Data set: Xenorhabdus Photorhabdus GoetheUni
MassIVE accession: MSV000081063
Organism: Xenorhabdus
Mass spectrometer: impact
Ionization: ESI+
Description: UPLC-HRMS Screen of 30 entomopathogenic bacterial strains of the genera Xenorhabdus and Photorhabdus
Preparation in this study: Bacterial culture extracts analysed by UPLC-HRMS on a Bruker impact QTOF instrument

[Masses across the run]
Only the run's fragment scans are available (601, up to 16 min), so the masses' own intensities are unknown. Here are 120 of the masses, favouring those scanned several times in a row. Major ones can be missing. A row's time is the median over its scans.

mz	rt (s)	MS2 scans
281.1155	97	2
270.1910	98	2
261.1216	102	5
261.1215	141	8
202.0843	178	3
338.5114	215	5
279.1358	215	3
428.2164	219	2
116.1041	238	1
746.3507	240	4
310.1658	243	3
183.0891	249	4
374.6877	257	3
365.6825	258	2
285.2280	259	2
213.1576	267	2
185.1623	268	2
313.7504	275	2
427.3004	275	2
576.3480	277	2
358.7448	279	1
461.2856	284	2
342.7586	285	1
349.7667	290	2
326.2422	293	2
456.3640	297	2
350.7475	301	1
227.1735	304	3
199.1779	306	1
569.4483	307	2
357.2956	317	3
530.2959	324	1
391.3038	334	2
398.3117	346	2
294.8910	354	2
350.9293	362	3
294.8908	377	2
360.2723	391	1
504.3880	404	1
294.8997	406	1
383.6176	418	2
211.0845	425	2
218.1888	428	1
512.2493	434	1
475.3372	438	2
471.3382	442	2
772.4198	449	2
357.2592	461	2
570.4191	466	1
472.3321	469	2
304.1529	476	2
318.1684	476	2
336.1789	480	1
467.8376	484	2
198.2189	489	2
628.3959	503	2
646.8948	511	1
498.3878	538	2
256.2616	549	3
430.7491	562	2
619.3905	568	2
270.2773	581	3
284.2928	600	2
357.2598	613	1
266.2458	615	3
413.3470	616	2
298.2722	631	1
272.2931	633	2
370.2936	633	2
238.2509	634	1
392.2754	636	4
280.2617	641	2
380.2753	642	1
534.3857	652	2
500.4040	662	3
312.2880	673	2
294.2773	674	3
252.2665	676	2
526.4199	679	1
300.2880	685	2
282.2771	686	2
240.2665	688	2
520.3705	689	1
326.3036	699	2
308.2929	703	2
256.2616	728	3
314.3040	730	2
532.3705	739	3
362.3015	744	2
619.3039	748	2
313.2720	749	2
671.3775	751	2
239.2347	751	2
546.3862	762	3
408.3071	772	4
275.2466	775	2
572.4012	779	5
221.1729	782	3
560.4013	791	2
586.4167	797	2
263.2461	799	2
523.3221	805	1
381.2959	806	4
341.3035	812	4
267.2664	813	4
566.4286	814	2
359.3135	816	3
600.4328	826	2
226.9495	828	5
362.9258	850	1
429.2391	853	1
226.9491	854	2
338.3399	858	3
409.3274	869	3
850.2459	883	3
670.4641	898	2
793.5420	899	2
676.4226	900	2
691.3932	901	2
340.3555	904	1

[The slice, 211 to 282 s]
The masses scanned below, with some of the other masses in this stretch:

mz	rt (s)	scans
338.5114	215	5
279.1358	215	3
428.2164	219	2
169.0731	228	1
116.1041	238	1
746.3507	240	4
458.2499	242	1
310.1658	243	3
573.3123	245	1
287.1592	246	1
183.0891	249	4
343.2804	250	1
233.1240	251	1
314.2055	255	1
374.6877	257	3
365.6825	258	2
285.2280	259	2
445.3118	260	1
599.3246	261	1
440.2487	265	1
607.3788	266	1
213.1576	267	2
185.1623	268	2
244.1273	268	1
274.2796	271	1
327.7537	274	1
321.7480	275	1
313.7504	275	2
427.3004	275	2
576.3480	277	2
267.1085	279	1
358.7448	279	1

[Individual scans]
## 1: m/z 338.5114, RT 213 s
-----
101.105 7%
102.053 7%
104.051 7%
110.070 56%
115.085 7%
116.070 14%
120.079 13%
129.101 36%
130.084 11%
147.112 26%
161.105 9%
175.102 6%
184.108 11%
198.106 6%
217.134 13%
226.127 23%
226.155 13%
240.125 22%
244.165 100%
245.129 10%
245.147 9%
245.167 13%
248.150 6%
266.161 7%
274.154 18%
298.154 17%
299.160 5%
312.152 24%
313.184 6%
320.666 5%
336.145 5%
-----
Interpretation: By mass alone: 116.070 C5H10NO2+, 115.085 C5H11N2O+, 102.053 C4H8NO2+, 101.105 C5H13N2+.

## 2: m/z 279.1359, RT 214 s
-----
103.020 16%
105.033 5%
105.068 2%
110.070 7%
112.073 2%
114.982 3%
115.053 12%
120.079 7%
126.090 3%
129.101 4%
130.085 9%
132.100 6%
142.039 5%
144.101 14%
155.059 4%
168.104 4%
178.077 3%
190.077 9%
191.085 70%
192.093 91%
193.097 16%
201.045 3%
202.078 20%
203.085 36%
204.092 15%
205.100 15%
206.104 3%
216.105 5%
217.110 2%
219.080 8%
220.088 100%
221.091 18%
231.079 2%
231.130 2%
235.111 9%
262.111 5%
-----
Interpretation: Tentative composition C11H23N2O4S+. A better scan would help confirm this. Estimated probability 0.76.
Peak formulas, by exact mass:
  262.111 = C11H20NO4S+ (NH3 lost)
  235.111 = C9H19N2O3S+ (C2H4O lost)
  219.080 = C8H15N2O3S+ (C3H8O lost)
  216.105 = C10H18NO2S+ (CH5NO2 lost)
  205.100 = C8H17N2O2S+ (C3H6O2 lost)
  203.085 = C8H15N2O2S+ (C3H8O2 lost)
  191.085 = C7H15N2O2S+ (C4H8O2 lost)
  144.101 = C7H14NO2+
  132.100 = C6H14NO2+
  130.085 = C6H12NO2+
  120.079 = C8H10N+
  115.053 = C9H7+
  105.033 = C7H5O+
  103.020 = C4H7OS+

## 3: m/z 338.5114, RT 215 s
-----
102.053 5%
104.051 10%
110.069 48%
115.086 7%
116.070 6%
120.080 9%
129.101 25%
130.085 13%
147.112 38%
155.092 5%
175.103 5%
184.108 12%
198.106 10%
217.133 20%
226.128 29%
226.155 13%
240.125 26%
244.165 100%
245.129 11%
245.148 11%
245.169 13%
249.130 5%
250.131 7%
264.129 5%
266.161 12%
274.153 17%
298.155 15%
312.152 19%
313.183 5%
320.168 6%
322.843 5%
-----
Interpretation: By mass alone: 116.070 C5H10NO2+, 115.086 C5H11N2O+, 102.053 C4H8NO2+.

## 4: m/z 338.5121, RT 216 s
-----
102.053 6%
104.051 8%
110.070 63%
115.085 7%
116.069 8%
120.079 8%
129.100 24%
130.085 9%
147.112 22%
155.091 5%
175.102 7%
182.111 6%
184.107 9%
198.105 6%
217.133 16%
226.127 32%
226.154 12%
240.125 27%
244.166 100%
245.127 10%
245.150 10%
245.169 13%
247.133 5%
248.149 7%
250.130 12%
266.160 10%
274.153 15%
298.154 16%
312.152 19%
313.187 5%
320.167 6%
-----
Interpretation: By mass alone: 116.069 C5H10NO2+, 115.085 C5H11N2O+, 102.053 C4H8NO2+.

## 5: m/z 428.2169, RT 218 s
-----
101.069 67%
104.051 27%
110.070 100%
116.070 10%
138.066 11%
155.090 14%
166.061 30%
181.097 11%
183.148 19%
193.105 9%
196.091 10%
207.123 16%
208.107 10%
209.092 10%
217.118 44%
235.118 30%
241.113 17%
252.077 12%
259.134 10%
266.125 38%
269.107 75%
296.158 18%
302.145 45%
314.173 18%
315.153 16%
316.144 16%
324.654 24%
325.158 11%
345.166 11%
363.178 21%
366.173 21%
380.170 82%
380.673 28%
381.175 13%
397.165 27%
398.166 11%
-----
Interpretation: By mass alone: 116.070 C5H10NO2+, 101.069 C4H9N2O+.

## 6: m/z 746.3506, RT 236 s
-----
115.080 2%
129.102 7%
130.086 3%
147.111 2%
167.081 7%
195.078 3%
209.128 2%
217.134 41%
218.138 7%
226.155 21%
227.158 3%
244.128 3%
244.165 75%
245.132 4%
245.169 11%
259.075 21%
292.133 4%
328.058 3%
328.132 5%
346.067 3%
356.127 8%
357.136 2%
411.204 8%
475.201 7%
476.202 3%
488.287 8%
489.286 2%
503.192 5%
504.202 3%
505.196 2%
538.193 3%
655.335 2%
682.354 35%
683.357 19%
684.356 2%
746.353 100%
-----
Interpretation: Ion C35H52N7O9S+, likely [M+H]+ of C35H51N7O9S; structure open. Estimated probability 0.95.
Possible structures for C35H51N7O9S [M+H]+ (probability):
  CS(=O)CCC(NC(=O)C1CCC(=O)N1)C(=O)N1CCCC1C(=O)NC(Cc1ccccc1)C(=O)N1CCCC1C(=O)NC(CCCCN)C(=O)O (in silico) 0.20
  none of these 0.80
Peak formulas, by exact mass:
  746.353 = precursor
  167.081 = C8H11N2O2+

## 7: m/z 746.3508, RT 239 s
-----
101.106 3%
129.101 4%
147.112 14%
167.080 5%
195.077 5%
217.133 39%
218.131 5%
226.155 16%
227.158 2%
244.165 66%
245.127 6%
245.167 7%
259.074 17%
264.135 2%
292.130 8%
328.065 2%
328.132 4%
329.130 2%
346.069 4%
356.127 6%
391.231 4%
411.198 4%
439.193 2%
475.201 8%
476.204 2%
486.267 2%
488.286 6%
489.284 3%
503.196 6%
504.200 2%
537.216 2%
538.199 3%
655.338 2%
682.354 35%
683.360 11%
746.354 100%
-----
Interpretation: Ion C35H52N7O9S+, likely [M+H]+ of C35H51N7O9S; structure open. Estimated probability 0.95.
Possible structures for C35H51N7O9S [M+H]+ (probability):
  CS(=O)CCC(NC(=O)C1CCC(=O)N1)C(=O)N1CCCC1C(=O)NC(Cc1ccccc1)C(=O)N1CCCC1C(=O)NC(CCCCN)C(=O)O (in silico) 0.20
  none of these 0.80
Peak formulas, by exact mass:
  746.354 = precursor
  218.131 = C9H20N3OS+
  167.080 = C8H11N2O2+
  147.112 = C6H15N2O2+
  101.106 = C5H13N2+

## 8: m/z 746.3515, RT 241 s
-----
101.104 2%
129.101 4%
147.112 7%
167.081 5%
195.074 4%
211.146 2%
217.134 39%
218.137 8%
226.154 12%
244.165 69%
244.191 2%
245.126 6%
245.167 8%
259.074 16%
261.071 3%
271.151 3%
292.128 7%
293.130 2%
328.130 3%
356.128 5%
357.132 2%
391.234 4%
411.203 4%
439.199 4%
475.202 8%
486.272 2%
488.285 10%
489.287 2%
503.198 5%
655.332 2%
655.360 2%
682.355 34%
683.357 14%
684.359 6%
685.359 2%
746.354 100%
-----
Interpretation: Ion C35H52N7O9S+, likely [M+H]+ of C35H51N7O9S; structure open. Estimated probability 0.96.
Possible structures for C35H51N7O9S [M+H]+ (probability):
  CS(=O)CCC(NC(=O)C1CCC(=O)N1)C(=O)N1CCCC1C(=O)NC(Cc1ccccc1)C(=O)N1CCCC1C(=O)NC(CCCCN)C(=O)O (in silico) 0.20
  none of these 0.80
Peak formulas, by exact mass:
  746.354 = precursor
  245.126 = C14H17N2O2+
  226.154 = C11H20N3O2+
  195.074 = C9H11N2O3+
  167.081 = C8H11N2O2+
  147.112 = C6H15N2O2+

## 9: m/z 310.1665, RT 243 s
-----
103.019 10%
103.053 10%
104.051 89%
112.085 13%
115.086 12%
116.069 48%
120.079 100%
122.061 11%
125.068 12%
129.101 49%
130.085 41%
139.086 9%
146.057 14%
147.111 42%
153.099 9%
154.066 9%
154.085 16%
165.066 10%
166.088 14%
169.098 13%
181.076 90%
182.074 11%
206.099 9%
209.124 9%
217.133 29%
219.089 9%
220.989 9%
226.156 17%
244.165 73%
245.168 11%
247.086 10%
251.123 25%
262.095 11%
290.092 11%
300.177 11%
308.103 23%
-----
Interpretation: By mass alone: 116.069 C5H10NO2+, 115.086 C5H11N2O+.

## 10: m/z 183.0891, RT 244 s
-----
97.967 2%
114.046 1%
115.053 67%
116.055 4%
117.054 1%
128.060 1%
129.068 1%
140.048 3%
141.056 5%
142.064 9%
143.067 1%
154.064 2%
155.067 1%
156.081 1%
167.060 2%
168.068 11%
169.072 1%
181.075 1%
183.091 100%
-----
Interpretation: Best structure, with high confidence: Harman, Cc1nccc2c1[nH]c1ccccc12 (C12H10N2, [M+H]+). Estimated probability 0.92.
Possible structures for C12H10N2 [M+H]+ (probability):
  Harman, Cc1nccc2c1[nH]c1ccccc12 0.92
  none of these 0.08
Peak formulas, by exact mass:
  183.091 = precursor
  142.064 = C10H8N+ (C2H3N lost)
  115.053 = C9H7+ (C3H4N2 lost)

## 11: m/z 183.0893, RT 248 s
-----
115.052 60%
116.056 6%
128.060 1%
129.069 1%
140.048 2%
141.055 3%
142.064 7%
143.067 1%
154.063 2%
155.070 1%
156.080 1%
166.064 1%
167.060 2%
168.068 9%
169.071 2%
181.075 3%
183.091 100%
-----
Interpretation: Best structure, with high confidence: Harman, Cc1nccc2c1[nH]c1ccccc12 (C12H10N2, [M+H]+). Estimated probability 0.93.
Possible structures for C12H10N2 [M+H]+ (probability):
  Harman, Cc1nccc2c1[nH]c1ccccc12 0.93
  none of these 0.07
Peak formulas, by exact mass:
  183.091 = precursor
  142.064 = C10H8N+ (C2H3N lost)
  140.048 = C10H6N+ (C2H5N lost)
  115.052 = C9H7+ (C3H4N2 lost)

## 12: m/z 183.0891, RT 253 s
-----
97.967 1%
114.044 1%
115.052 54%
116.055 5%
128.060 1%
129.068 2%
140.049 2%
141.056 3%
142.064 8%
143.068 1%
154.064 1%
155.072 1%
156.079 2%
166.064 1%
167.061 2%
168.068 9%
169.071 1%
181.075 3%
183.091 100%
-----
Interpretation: Best structure, with high confidence: Harman, Cc1nccc2c1[nH]c1ccccc12 (C12H10N2, [M+H]+). Estimated probability 0.93. Likely class: Harmala alkaloids.
Possible structures for C12H10N2 [M+H]+ (probability):
  Harman, Cc1nccc2c1[nH]c1ccccc12 0.93
  none of these 0.07
Peak formulas, by exact mass:
  183.091 = precursor
  142.064 = C10H8N+ (C2H3N lost)
  115.052 = C9H7+ (C3H4N2 lost)

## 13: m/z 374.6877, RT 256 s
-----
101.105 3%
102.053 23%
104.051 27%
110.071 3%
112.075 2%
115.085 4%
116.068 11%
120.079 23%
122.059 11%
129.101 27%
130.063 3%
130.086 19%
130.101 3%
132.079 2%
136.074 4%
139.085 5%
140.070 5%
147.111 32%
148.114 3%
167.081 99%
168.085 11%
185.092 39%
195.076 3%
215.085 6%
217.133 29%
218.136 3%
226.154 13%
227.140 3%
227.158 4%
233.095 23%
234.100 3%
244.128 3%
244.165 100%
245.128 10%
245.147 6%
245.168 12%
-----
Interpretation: By mass alone: 116.068 C5H10NO2+, 102.053 C4H8NO2+.

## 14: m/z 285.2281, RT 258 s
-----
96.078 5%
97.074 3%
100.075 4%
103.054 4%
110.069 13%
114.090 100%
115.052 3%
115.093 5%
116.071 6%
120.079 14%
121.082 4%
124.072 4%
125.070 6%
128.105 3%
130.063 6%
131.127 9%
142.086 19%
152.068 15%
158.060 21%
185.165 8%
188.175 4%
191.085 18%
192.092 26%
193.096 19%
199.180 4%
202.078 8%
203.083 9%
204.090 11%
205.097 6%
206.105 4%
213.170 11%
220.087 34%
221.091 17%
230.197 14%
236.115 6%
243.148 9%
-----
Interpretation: By mass alone: 131.127 C5H15N4+, 116.071 C5H10NO2+.

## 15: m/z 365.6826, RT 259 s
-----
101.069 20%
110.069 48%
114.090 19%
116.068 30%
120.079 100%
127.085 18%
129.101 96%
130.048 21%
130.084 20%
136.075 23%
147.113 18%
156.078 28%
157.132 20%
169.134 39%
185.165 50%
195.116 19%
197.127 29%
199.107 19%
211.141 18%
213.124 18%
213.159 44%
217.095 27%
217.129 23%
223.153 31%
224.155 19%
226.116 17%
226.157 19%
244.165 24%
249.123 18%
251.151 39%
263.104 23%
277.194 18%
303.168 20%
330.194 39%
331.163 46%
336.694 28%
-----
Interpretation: By mass alone: 116.068 C5H10NO2+, 101.069 C4H9N2O+.

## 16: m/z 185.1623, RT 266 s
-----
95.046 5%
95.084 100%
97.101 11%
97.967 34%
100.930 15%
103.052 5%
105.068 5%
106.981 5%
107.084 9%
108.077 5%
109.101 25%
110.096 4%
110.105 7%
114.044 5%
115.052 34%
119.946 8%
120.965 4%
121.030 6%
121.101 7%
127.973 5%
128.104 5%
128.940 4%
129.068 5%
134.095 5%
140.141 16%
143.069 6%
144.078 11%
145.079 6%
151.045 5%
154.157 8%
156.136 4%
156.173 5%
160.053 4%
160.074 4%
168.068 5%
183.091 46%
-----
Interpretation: Tentative composition C10H21N2O+. A better scan would help confirm this. Estimated probability 0.74.
Peak formulas, by exact mass:
  156.136 = C9H18NO+ (CH3N lost)
  140.141 = C9H18N+ (CH3NO lost)
  121.101 = C9H13+
  110.096 = C7H12N+ (C3H9NO lost)
  109.101 = C8H13+ (C2H8N2O lost)
  107.084 = C8H11+
  97.101 = C7H13+ (C3H8N2O lost)
  95.084 = C7H11+ (C3H10N2O lost)

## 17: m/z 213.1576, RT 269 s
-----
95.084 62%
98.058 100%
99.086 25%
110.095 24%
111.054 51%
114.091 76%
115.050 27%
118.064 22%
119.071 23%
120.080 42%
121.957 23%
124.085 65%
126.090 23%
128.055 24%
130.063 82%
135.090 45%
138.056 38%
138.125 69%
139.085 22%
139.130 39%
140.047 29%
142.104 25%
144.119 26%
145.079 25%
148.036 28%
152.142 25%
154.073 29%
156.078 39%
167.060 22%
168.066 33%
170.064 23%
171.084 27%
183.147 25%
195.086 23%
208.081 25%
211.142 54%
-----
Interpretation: Tentative composition C11H21N2O2+. A better scan would help confirm this.

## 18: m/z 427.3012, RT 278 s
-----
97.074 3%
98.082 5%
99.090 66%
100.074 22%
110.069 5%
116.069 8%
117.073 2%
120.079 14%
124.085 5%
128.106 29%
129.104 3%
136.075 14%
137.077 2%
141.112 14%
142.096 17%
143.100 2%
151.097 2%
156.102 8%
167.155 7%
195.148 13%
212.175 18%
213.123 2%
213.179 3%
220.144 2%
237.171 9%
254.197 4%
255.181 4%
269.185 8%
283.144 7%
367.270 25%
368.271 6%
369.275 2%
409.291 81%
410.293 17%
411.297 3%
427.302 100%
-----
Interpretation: [M+H]+ of C20H38N6O4; probably leupeptin, CC(=O)NC(CC(C)C)C(=O)NC(CC(C)C)C(=O)NC(C=O)CCCNC(=N)N or a near isomer. Estimated probability 0.79. Likely class: Carboxylic acids and derivatives.
Possible structures for C20H38N6O4 [M+H]+ (probability):
  leupeptin, CC(=O)NC(CC(C)C)C(=O)NC(CC(C)C)C(=O)NC(C=O)CCCNC(=N)N 0.24
  Acetyl-leucyl-isoleucyl-argininal, CCC(C)C(NC(=O)C(CC(C)C)NC(C)=O)C(=O)NC(C=O)CCCNC(=N)N 0.03
  none of these 0.73
Peak formulas, by exact mass:
  427.302 = precursor
  409.291 = C20H37N6O3+ (H2O lost)
  367.270 = C19H35N4O3+ (CH4N2O lost)
  254.197 = C12H24N5O+
  237.171 = C12H21N4O+
  212.175 = C11H22N3O+
  195.148 = C11H19N2O+
  167.155 = C10H19N2+
  156.102 = C8H14NO2+
  142.096 = C6H12N3O+
  141.112 = C6H13N4+
  136.075 = C8H10NO+
  128.106 = C7H14NO+
  124.085 = C6H10N3+
  120.079 = C8H10N+
  116.069 = C5H10NO2+
  110.069 = C5H8N3+
  100.074 = C5H10NO+
  99.090 = C5H11N2+
  97.074 = C5H9N2+

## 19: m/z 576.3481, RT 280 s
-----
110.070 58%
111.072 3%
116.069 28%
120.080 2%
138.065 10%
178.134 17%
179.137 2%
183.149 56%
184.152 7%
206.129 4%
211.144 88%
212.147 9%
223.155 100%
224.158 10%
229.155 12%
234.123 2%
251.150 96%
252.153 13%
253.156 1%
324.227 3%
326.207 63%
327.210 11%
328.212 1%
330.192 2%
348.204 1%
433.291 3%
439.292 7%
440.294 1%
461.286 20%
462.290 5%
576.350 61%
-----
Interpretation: Ion C28H46N7O6+, likely [M+H]+ of C28H45N7O6; structure open. Estimated probability 1.00.
Possible structures for C28H45N7O6 [M+H]+ (probability):
  CC(C)CC(NC(=O)C1CCCN1C(=O)C(CC(C)C)NC(=O)C(N)Cc1cnc[nH]1)C(=O)N1CCCC1C(=O)O 0.13
  CCC(C)C(NC(=O)C1CCCN1C(=O)C(NC(=O)C(N)Cc1cnc[nH]1)C(C)CC)C(=O)N1CCCC1C(=O)O (in silico) 0.04
  CCC(C)C(NC(=O)C(N)Cc1cnc[nH]1)C(=O)N1CCCC1C(=O)NC(CC(C)C)C(=O)N1CCCC1C(=O)O (in silico) 0.03
  none of these 0.80
Peak formulas, by exact mass:
  576.350 = precursor
  211.144 = C11H19N2O2+
  183.149 = C10H19N2O+
  138.065 = C6H8N3O+
  116.069 = C5H10NO2+
  110.070 = C5H8N3+

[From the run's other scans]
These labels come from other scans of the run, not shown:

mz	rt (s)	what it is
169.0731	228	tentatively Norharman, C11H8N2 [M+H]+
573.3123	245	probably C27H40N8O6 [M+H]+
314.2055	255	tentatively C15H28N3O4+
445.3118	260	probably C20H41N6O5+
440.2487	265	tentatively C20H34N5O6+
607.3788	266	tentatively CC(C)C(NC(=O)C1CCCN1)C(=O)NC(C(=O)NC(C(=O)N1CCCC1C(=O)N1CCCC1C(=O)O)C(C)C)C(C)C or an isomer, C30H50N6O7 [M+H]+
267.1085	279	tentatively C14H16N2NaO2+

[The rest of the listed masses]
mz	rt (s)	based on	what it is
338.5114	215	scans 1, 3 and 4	unknown
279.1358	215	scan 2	tentatively C11H23N2O4S+
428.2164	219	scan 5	unknown
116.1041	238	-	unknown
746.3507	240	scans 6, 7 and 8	probably C35H51N7O9S [M+H]+
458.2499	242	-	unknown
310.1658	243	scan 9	unknown
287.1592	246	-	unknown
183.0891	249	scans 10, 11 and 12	Harman, C12H10N2 [M+H]+
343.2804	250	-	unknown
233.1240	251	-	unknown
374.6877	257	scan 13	unknown
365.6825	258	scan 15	unknown
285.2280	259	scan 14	unknown
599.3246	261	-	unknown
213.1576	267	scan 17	tentatively C11H21N2O2+
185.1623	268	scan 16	tentatively C10H21N2O+
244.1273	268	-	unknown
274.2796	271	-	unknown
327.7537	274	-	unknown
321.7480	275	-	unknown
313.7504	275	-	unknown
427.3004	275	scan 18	likely leupeptin or an isomer, C20H38N6O4 [M+H]+
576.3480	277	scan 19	probably C28H45N7O6 [M+H]+
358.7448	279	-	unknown